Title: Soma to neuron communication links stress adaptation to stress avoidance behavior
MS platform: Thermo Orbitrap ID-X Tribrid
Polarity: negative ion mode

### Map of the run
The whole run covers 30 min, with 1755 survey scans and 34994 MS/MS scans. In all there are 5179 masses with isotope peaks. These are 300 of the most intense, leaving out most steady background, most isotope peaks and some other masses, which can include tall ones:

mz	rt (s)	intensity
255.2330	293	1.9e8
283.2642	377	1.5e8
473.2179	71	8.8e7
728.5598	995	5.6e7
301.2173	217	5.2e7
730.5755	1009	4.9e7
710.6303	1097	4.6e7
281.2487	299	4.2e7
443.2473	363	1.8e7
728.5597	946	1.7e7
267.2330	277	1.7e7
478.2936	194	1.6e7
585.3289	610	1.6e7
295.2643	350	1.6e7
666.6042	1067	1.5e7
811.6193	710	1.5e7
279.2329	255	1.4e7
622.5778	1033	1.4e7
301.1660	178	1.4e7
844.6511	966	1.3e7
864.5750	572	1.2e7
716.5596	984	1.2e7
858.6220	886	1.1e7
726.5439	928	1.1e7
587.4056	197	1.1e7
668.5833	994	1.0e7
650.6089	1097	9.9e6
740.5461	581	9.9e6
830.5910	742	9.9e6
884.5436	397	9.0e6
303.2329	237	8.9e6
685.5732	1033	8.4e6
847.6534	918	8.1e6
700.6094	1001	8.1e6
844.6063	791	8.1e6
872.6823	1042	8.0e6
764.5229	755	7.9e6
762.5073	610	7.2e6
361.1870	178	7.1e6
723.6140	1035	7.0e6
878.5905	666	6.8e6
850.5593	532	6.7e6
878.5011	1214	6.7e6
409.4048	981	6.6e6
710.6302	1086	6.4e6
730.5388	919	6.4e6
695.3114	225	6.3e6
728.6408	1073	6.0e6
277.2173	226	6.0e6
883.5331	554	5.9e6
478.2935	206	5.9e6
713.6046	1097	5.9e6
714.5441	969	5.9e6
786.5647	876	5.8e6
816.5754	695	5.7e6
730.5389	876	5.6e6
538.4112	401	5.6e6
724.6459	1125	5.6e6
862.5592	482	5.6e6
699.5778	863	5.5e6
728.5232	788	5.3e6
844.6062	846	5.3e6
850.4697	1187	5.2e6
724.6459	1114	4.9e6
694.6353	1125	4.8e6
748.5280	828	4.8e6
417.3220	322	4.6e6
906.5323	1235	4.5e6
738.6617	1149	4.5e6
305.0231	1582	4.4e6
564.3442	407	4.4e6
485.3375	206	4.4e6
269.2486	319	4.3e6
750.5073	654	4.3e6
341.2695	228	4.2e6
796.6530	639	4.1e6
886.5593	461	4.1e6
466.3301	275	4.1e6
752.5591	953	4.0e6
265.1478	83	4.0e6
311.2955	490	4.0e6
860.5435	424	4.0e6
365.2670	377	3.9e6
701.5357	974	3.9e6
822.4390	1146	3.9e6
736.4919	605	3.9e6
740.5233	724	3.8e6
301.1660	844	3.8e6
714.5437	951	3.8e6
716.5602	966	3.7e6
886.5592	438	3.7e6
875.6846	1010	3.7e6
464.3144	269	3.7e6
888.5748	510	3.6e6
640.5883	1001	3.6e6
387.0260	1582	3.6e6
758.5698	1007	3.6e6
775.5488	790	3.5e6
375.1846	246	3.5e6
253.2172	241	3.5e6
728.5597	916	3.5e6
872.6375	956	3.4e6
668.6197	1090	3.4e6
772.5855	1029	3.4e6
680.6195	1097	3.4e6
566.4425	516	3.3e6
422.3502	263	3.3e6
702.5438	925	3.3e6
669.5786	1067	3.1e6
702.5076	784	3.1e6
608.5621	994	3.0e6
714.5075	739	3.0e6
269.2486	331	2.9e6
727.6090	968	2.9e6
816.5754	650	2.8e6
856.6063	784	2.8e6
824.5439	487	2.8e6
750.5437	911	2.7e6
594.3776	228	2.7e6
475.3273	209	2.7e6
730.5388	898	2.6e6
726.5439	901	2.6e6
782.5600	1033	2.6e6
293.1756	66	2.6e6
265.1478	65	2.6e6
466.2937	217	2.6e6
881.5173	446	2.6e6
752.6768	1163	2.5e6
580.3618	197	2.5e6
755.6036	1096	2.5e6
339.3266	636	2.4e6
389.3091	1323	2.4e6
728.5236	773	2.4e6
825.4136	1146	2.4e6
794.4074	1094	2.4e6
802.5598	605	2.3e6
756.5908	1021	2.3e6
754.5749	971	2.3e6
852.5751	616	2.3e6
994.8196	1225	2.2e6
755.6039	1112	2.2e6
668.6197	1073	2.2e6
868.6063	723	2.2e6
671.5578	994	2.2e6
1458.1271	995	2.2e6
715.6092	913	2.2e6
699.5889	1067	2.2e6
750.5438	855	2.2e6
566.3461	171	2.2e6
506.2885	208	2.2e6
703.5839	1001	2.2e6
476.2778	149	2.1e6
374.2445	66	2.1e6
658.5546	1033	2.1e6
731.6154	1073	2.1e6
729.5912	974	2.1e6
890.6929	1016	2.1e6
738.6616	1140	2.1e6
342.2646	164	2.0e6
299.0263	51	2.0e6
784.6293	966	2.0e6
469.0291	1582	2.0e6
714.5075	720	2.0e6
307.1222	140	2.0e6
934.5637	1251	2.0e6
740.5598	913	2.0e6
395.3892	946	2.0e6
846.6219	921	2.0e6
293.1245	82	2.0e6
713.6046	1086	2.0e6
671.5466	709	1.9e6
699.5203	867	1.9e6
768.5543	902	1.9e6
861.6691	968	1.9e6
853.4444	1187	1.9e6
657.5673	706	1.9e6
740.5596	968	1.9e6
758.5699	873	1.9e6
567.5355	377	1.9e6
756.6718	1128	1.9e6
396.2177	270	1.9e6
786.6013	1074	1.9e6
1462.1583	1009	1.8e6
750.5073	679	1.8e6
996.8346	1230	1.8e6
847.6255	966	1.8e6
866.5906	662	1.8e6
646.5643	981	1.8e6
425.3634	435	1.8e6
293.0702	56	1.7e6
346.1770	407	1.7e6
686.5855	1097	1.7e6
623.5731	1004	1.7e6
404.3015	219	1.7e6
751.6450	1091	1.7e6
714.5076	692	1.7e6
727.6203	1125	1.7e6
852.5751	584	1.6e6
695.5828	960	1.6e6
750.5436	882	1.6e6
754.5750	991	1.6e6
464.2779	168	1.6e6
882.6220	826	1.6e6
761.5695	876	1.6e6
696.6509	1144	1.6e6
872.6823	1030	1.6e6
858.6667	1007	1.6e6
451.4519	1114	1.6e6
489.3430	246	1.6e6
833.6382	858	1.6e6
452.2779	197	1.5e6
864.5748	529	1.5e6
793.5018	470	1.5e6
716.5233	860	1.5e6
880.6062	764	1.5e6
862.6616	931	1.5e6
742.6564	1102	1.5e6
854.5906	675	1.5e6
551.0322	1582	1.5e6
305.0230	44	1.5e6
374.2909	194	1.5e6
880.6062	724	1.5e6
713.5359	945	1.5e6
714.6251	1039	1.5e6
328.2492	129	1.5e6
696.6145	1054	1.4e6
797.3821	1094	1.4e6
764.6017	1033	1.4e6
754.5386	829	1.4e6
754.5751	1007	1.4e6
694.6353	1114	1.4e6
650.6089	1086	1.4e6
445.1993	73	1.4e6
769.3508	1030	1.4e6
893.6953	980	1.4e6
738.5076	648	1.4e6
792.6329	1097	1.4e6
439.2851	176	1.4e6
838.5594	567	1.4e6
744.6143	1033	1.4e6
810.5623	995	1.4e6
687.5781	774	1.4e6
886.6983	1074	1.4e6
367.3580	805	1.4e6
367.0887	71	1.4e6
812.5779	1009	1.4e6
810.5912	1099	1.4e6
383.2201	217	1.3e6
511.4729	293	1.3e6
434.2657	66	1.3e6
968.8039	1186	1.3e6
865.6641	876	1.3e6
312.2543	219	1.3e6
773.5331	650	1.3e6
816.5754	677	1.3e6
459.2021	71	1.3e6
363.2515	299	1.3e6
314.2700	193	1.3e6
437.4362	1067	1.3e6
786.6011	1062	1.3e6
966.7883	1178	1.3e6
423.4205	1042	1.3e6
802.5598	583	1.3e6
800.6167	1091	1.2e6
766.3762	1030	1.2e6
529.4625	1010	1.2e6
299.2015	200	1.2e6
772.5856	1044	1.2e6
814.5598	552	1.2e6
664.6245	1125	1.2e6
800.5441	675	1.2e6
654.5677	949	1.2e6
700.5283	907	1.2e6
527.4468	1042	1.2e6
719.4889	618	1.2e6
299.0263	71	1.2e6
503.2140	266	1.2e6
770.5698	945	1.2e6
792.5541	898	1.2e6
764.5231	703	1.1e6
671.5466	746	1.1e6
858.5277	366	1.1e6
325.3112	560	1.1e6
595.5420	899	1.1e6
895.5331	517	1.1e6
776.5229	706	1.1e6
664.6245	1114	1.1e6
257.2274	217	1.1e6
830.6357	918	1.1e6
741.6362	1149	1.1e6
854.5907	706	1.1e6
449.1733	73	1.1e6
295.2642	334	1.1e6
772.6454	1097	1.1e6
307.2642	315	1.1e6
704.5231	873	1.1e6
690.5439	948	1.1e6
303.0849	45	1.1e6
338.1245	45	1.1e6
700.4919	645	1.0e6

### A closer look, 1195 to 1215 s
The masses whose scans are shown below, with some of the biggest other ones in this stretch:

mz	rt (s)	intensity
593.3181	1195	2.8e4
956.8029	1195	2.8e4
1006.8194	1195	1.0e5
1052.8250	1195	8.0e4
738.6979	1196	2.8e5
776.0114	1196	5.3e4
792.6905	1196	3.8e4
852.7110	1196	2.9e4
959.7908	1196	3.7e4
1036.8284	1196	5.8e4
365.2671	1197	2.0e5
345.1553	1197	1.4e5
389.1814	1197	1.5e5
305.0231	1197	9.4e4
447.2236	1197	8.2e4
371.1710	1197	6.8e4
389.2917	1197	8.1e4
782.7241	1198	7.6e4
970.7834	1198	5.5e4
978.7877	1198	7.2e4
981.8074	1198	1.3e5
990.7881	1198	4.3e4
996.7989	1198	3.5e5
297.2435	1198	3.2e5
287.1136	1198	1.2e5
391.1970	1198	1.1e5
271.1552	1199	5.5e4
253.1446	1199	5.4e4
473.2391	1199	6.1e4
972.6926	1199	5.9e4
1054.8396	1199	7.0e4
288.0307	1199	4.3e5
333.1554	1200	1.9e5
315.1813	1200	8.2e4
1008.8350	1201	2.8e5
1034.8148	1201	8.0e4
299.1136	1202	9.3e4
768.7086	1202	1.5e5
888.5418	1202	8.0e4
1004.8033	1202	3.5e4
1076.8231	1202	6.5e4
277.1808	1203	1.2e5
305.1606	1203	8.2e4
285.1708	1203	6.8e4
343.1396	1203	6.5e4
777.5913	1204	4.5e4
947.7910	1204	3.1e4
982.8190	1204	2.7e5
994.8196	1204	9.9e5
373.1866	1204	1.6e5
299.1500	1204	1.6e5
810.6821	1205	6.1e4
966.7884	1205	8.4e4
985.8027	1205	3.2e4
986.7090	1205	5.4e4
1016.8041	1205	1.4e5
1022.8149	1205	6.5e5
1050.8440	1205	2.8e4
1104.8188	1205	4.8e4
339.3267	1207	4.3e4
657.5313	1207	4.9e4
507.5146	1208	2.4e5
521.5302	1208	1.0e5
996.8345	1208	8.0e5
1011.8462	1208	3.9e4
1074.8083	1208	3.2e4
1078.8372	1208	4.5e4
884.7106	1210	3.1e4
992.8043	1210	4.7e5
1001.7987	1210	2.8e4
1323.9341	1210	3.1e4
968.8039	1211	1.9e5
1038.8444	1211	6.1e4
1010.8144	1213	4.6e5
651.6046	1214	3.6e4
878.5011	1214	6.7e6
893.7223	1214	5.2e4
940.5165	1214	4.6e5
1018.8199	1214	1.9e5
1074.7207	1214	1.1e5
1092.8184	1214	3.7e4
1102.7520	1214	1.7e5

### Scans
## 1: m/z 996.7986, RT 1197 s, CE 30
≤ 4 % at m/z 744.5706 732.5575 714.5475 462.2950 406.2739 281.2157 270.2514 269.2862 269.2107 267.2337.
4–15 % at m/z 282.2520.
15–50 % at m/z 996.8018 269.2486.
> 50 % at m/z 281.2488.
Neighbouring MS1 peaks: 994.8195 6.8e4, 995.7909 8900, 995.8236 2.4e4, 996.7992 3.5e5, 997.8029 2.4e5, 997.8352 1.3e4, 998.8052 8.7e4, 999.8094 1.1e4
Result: C58H111NO9P-; most likely C58H112NO9P as [M-H]-. No structure assigned. Class: Glycerophospholipids.
Ranked candidates for C58H112NO9P [M-H]-:
- CCCCCCC=CCCCCCCCCCC(=O)OCC(COP(=O)(O)OCCNC(=O)CCCCCCCCCCCCCCCCC)OC(=O)CCCCCCCCCCCCCCCC 0.22
- CCCCCCCCC=CCCCCCCCC(=O)OC(COC(=O)CCCCCCCCCCCCCCCC)COP(=O)(O)OCCNC(=O)CCCCCCCCCCCCCCCCC 0.17
- other 0.61
Annotated peaks:
- 269.2486 C17H33O2-
- 281.2488 C18H33O2-
- 996.8018 precursor

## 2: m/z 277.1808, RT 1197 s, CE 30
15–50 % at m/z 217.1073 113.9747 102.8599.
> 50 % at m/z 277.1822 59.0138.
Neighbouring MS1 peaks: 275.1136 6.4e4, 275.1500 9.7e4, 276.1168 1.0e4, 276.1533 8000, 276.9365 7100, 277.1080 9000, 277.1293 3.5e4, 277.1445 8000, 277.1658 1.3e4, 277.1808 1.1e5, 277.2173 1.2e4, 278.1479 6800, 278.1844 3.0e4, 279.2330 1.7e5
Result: Ion formula probably C17H25O3-.
Annotated peaks:
- 59.0138 C2H3O2-
- 277.1822 precursor

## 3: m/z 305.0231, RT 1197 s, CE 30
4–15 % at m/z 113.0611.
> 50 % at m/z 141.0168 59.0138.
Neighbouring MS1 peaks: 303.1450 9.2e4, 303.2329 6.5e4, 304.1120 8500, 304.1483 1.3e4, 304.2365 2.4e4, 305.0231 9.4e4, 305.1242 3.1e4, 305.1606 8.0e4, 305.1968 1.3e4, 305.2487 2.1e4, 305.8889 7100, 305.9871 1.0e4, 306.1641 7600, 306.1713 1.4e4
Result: Likely salt cluster ion: C8H12O8Na3-. The spectrum may be mixed.

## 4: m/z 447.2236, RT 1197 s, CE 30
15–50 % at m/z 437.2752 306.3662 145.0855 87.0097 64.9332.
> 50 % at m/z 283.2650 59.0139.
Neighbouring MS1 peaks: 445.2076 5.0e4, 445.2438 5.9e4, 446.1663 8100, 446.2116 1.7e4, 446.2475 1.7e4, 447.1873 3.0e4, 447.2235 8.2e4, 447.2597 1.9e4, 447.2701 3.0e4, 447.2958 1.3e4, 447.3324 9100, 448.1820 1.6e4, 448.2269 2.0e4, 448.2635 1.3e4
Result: Ion formula probably C21H35O10-. This scan alone may not settle the call. The spectrum may be mixed.
Annotated peaks:
- 59.0139 C2H3O2-
- 87.0097 C3H3O3-

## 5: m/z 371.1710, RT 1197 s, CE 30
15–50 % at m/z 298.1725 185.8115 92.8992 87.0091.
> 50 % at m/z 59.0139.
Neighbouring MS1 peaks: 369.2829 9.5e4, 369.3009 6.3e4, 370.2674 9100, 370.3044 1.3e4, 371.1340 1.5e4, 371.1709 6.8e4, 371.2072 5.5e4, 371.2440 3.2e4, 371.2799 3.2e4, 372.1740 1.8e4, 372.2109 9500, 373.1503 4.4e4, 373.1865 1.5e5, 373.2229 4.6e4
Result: Ion formula probably C18H27O8-. The spectrum may be mixed.
Annotated peaks:
- 59.0139 C2H3O2-
- 87.0091 C3H3O3-

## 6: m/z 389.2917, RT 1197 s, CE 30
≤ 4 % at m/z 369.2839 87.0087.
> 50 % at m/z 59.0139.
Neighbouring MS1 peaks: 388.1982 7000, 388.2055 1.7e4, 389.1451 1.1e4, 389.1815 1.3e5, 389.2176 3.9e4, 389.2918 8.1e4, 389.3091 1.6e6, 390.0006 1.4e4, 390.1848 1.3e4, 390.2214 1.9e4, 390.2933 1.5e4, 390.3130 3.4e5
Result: The ion is C21H41O6-. This scan alone may not settle the call. The spectrum may be mixed.
Annotated peaks:
- 59.0139 C2H3O2-

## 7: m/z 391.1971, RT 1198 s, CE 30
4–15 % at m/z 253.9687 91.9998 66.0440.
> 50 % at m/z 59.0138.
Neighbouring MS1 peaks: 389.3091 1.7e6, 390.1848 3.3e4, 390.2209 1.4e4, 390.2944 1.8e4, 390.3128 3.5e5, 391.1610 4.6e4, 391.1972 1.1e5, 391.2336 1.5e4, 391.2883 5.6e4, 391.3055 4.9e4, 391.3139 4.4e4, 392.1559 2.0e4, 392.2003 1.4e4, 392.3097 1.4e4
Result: Ion formula probably C18H31O9-. The spectrum may be mixed.
Annotated peaks:
- 59.0138 C2H3O2-

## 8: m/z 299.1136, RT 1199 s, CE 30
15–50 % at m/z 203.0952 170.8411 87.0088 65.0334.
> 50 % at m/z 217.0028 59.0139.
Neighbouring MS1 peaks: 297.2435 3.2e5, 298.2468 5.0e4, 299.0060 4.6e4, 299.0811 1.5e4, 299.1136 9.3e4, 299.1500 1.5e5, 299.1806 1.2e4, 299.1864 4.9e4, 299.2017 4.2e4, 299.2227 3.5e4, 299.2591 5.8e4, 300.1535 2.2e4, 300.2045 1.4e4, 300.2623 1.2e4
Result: Ion formula probably C14H19O7-. This scan alone may not settle the call. The spectrum may be mixed.

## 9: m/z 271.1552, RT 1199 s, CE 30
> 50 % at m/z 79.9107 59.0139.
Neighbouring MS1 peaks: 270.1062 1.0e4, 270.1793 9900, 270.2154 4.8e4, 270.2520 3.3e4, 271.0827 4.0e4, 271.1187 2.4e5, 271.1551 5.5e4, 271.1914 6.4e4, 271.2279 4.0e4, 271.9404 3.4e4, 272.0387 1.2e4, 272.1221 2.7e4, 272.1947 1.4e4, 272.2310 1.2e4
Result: Ion formula probably C14H23O5-. This ion alone may not settle the call. The spectrum may be mixed.
Annotated peaks:
- 59.0139 C2H3O2-

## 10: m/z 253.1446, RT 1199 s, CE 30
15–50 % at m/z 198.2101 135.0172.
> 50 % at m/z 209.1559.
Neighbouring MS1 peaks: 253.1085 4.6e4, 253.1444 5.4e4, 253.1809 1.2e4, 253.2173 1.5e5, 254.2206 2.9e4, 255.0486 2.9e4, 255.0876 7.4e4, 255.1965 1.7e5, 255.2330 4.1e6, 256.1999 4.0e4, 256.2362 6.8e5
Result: The ion is C14H21O4-. This scan alone may not settle the call. The spectrum may be mixed.

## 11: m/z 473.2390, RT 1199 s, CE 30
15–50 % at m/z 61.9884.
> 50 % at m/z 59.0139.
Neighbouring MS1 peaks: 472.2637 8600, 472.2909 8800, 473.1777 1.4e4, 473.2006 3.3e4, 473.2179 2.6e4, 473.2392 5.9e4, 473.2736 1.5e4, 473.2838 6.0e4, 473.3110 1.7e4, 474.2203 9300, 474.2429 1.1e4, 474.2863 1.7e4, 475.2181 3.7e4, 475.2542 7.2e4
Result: Ion formula probably C23H37O10-. This ion alone may not settle the call. The spectrum may be mixed.
Annotated peaks:
- 59.0139 C2H3O2-

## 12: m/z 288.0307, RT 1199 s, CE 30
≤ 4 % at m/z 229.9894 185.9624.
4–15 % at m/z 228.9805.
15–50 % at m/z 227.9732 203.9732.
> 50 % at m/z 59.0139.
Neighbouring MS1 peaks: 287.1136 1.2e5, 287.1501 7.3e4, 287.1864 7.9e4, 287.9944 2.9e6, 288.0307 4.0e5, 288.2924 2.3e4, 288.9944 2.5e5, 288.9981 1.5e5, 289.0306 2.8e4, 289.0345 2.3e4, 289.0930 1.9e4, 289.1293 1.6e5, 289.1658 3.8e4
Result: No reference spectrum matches. Ranked ion formulas (unconfirmed): C7H15NO7PS-, score 0.10. The spectrum may be mixed.

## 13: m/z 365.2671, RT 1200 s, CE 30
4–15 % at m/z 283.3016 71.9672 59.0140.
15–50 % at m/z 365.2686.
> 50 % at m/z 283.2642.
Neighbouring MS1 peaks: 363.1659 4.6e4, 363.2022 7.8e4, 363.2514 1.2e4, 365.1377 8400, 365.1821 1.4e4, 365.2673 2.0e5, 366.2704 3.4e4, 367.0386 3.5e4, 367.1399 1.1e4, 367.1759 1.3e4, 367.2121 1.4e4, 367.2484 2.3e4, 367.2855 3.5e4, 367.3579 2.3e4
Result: Ion formula probably C20H38NaO4-. This ion alone may not settle the call.
Annotated peaks:
- 59.0140 C2H3O2-
- 283.2642 C18H35O2- (C2H3NaO2 lost)
- 365.2686 precursor

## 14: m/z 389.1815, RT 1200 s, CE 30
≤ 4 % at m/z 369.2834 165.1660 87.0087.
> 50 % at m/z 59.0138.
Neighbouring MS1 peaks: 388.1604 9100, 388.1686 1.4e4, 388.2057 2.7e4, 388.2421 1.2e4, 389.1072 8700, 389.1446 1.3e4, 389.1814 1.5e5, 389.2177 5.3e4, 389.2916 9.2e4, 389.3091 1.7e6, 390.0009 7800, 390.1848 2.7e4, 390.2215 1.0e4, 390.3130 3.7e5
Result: Ion formula probably C18H29O9-. The spectrum may be mixed.
Annotated peaks:
- 59.0138 C2H3O2-

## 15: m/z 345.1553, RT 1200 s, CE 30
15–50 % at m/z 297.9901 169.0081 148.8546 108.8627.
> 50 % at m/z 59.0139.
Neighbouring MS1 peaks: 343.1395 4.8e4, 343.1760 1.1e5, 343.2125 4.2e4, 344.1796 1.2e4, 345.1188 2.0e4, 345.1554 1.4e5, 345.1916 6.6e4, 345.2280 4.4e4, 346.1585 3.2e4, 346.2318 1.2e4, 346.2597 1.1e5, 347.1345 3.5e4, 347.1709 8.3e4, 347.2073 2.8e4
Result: Ion formula probably C16H25O8-.
Annotated peaks:
- 59.0139 C2H3O2-

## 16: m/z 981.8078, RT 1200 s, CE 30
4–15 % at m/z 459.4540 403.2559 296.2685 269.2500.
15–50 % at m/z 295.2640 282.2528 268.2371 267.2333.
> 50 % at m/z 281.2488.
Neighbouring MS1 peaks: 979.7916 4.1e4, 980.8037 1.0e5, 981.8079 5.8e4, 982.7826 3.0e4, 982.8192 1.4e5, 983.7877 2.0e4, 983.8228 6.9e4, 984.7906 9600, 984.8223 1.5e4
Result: C58H111NO8P-; most likely C58H112NO8P as [M-H]-. No structure assigned. The selected precursor is its M+1 isotope peak.

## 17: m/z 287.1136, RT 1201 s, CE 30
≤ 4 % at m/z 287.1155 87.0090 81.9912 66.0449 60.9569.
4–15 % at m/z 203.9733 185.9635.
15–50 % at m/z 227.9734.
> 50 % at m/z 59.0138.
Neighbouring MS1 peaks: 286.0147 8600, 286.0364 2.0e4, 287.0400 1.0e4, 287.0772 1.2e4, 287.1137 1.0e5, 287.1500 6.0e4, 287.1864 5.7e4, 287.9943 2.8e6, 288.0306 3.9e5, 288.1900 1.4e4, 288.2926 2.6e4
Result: Ion formula probably C13H19O7-. The spectrum may be mixed.
Annotated peaks:
- 59.0138 C2H3O2-
- 287.1155 precursor

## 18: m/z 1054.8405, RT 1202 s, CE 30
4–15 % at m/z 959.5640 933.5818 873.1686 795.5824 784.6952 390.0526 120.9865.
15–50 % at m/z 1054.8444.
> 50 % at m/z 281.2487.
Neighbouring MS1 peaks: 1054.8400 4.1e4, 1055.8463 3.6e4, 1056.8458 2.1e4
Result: Ion formula probably C61H117NO10P-. This ion alone may not settle the call.
Annotated peaks:
- 281.2487 C18H33O2-
- 784.6952 C47H95NO5P-
- 1054.8444 precursor

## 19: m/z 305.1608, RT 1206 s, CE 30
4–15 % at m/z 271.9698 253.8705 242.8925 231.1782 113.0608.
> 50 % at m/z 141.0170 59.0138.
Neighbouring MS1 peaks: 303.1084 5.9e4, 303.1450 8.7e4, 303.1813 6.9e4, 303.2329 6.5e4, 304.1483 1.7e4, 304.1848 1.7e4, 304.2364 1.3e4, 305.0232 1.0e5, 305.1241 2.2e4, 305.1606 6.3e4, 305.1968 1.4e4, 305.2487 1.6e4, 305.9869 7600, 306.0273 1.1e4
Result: Ion formula probably C14H25O7-. This ion alone may not settle the call. Much of the strong signal is not assigned to this ion. The spectrum may be mixed.

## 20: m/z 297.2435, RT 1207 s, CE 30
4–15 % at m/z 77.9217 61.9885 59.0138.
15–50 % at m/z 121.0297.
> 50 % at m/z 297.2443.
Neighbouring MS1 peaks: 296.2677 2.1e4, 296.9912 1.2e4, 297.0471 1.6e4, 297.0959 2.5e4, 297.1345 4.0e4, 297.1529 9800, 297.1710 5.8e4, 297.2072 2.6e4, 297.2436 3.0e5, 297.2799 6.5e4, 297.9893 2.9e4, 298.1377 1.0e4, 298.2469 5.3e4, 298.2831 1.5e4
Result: The ion is C18H33O3-.

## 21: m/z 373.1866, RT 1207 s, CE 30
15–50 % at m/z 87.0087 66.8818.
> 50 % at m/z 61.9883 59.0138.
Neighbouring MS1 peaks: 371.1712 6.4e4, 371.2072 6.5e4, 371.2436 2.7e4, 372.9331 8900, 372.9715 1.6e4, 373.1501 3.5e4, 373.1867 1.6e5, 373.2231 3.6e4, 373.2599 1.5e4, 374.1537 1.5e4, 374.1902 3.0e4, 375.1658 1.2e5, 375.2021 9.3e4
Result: Ion formula probably C18H29O8-. Much of the strong signal is not assigned to this ion.

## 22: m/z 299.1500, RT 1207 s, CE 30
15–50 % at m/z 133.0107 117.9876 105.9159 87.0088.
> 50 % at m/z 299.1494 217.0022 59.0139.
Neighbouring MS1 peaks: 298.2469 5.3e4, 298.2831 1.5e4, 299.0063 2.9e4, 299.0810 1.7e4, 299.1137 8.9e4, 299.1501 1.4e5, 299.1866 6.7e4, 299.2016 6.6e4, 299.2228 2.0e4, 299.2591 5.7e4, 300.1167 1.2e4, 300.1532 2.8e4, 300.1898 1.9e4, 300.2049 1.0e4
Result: Ion formula probably C15H23O6-. This scan alone may not settle the call. The spectrum may be mixed.

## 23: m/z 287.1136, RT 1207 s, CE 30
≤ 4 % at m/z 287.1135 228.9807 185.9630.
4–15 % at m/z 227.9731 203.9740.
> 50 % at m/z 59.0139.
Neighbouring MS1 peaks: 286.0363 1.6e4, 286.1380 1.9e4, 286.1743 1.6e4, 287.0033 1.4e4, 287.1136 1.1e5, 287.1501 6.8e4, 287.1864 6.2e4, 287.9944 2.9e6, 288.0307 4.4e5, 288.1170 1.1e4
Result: Ion formula probably C13H19O7-. The spectrum may be mixed.
Annotated peaks:
- 59.0139 C2H3O2-
- 287.1135 precursor

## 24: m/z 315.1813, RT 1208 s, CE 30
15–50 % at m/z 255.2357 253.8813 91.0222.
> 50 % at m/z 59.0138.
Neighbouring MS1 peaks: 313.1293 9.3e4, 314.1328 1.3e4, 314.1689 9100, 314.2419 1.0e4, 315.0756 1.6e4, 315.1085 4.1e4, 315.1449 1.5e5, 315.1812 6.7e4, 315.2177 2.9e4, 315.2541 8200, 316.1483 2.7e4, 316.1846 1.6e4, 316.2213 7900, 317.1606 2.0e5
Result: Ion formula probably C16H27O6-. This scan alone may not settle the call. The spectrum may be mixed.
Annotated peaks:
- 59.0138 C2H3O2-

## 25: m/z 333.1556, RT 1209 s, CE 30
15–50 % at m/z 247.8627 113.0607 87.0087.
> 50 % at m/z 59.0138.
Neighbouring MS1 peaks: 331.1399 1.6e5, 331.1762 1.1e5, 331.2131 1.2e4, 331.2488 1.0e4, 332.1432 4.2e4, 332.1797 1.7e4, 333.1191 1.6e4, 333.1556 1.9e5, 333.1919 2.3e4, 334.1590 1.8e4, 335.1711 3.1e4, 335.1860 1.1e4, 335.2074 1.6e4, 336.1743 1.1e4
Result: Ion formula probably C15H25O8-.
Annotated peaks:
- 59.0138 C2H3O2-
- 87.0087 C3H3O3-
- 113.0607 C6H9O2-

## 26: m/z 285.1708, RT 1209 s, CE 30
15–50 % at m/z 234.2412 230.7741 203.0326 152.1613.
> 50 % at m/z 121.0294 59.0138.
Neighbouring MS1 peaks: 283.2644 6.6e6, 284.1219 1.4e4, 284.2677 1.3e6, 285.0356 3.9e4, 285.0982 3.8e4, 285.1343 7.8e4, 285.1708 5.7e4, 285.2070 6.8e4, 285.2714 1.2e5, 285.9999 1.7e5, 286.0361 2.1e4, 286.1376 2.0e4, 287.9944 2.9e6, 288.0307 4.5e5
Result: Ion formula probably C15H25O5-. The spectrum may be mixed.
Annotated peaks:
- 59.0138 C2H3O2-
- 121.0294 C7H5O2-

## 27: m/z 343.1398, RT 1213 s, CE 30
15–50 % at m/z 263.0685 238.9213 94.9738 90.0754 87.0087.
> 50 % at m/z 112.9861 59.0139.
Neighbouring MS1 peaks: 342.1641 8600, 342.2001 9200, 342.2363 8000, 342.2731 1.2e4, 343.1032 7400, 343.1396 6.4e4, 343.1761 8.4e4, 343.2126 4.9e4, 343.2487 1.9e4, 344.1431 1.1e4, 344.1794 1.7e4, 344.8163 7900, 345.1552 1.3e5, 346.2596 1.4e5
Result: Ion formula probably C16H23O8-. This scan alone may not settle the call. Much of the strong signal is not assigned to this ion. The spectrum may be mixed.

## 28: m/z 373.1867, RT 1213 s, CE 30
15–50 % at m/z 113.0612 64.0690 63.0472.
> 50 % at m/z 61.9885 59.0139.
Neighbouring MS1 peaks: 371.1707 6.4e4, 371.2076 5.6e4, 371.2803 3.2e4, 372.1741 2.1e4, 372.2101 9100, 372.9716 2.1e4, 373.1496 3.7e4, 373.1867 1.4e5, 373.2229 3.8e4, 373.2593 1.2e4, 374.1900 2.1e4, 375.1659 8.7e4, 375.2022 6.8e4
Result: Ion formula probably C18H29O8-. This scan alone may not settle the call.
Annotated peaks:
- 59.0139 C2H3O2-
- 113.0612 C6H9O2-

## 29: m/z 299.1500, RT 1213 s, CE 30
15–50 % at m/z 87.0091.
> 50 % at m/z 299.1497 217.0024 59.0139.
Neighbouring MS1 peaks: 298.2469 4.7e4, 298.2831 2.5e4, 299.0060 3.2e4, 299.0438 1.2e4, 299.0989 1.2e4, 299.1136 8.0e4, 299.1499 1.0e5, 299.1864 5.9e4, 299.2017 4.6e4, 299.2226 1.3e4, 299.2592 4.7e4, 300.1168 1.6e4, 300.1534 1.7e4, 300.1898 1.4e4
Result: Ion formula probably C15H23O6-. This scan alone may not settle the call. The spectrum may be mixed.
Annotated peaks:
- 59.0139 C2H3O2-
- 87.0091 C3H3O3-
- 299.1497 precursor

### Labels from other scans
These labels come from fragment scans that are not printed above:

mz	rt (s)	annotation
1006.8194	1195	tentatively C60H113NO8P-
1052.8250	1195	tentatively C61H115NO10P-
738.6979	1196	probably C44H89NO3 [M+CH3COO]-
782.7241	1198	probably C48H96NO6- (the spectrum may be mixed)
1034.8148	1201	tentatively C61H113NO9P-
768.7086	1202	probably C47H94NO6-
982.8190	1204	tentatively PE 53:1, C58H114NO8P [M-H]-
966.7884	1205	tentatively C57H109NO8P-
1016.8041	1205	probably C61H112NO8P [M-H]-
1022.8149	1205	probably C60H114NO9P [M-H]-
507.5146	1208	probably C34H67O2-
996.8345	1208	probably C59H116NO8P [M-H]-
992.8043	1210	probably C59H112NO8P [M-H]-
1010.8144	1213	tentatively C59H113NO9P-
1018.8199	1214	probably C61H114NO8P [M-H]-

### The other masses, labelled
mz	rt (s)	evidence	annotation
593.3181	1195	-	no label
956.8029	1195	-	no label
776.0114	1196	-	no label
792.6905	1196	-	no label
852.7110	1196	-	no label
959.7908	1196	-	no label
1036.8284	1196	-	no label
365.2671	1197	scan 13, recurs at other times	tentatively C20H38NaO4- (perhaps background, or a peak's tail)
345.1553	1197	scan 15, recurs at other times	tentatively C16H25O8- (perhaps background, or a peak's tail)
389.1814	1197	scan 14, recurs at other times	tentatively C18H29O9- (the spectrum may be mixed) (perhaps background, or a peak's tail)
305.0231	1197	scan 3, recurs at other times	probably a salt cluster ion (perhaps background, or a peak's tail)
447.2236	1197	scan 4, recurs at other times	tentatively C21H35O10- (the spectrum may be mixed) (perhaps background, or a peak's tail)
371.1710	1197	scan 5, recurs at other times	tentatively C18H27O8- (the spectrum may be mixed) (perhaps background, or a peak's tail)
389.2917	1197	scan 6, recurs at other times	probably C21H41O6- (the spectrum may be mixed) (perhaps background, or a peak's tail)
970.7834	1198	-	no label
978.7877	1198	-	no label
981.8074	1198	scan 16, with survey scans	probably an isotope peak of 980.8041
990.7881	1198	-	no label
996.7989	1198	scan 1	probably C58H112NO9P [M-H]-
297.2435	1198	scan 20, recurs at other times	probably C18H33O3- (perhaps background, or a peak's tail)
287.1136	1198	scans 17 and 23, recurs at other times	tentatively C13H19O7- (the spectrum may be mixed) (perhaps background, or a peak's tail)
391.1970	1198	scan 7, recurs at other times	tentatively C18H31O9- (the spectrum may be mixed) (perhaps background, or a peak's tail)
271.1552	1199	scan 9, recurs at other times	tentatively C14H23O5- (the spectrum may be mixed) (perhaps background, or a peak's tail)
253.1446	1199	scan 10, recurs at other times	probably C14H21O4- (the spectrum may be mixed) (perhaps background, or a peak's tail)
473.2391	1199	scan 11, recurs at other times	tentatively C23H37O10- (the spectrum may be mixed) (perhaps background, or a peak's tail)
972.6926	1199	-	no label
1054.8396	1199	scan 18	tentatively C61H117NO10P-
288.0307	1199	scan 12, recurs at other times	no label (perhaps background, or a peak's tail)
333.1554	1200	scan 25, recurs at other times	tentatively C15H25O8- (perhaps background, or a peak's tail)
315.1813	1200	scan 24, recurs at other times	tentatively C16H27O6- (the spectrum may be mixed) (perhaps background, or a peak's tail)
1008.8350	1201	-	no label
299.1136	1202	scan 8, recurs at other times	tentatively C14H19O7- (the spectrum may be mixed) (perhaps background, or a peak's tail)
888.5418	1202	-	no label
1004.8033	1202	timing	probably [M+Na-2H]- of the molecule that gives 982.8190 (tentatively PE 53:1)
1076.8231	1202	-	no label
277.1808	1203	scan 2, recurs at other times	tentatively C17H25O3- (perhaps background, or a peak's tail)
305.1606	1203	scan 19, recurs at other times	tentatively C14H25O7- (the spectrum may be mixed) (perhaps background, or a peak's tail)
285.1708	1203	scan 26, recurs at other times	tentatively C15H25O5- (the spectrum may be mixed) (perhaps background, or a peak's tail)
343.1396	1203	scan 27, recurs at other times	tentatively C16H23O8- (the spectrum may be mixed) (perhaps background, or a peak's tail)
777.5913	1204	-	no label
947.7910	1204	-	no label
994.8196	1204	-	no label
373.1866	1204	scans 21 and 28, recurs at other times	tentatively C18H29O8- (the spectrum may be mixed) (perhaps background, or a peak's tail)
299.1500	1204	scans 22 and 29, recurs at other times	tentatively C15H23O6- (the spectrum may be mixed) (perhaps background, or a peak's tail)
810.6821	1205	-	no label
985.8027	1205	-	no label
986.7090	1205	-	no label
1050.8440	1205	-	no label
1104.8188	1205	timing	probably [M-H+CH3COONa]- of the molecule that gives 1022.8149 (C60H114NO9P)
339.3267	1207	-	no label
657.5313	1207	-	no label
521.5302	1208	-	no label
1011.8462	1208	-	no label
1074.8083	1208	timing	probably [M-H+CH3COONa]- of the molecule that gives 992.8043 (C59H112NO8P)
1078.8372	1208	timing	probably [M-H+CH3COONa]- of the molecule that gives 996.8345 (C59H116NO8P)
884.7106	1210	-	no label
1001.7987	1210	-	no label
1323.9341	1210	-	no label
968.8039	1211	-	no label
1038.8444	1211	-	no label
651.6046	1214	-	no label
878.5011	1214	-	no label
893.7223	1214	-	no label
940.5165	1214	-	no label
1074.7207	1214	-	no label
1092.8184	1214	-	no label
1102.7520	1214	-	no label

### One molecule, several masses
- At 1204 s, 2 masses probably come from one molecule, tentatively PE 53:1 (C58H114NO8P): 982.8190 [M-H]- and 1004.8033 [M+Na-2H]-.
- At 1205 s, 2 masses probably come from one molecule, C60H114NO9P: 1022.8149 [M-H]- and 1104.8188 [M-H+CH3COONa]-.
- At 1208 s, 2 masses probably come from one molecule, C59H116NO8P: 996.8345 [M-H]- and 1078.8372 [M-H+CH3COONa]-.
- At 1210 s, 2 masses probably come from one molecule, C59H112NO8P: 992.8043 [M-H]- and 1074.8083 [M-H+CH3COONa]-.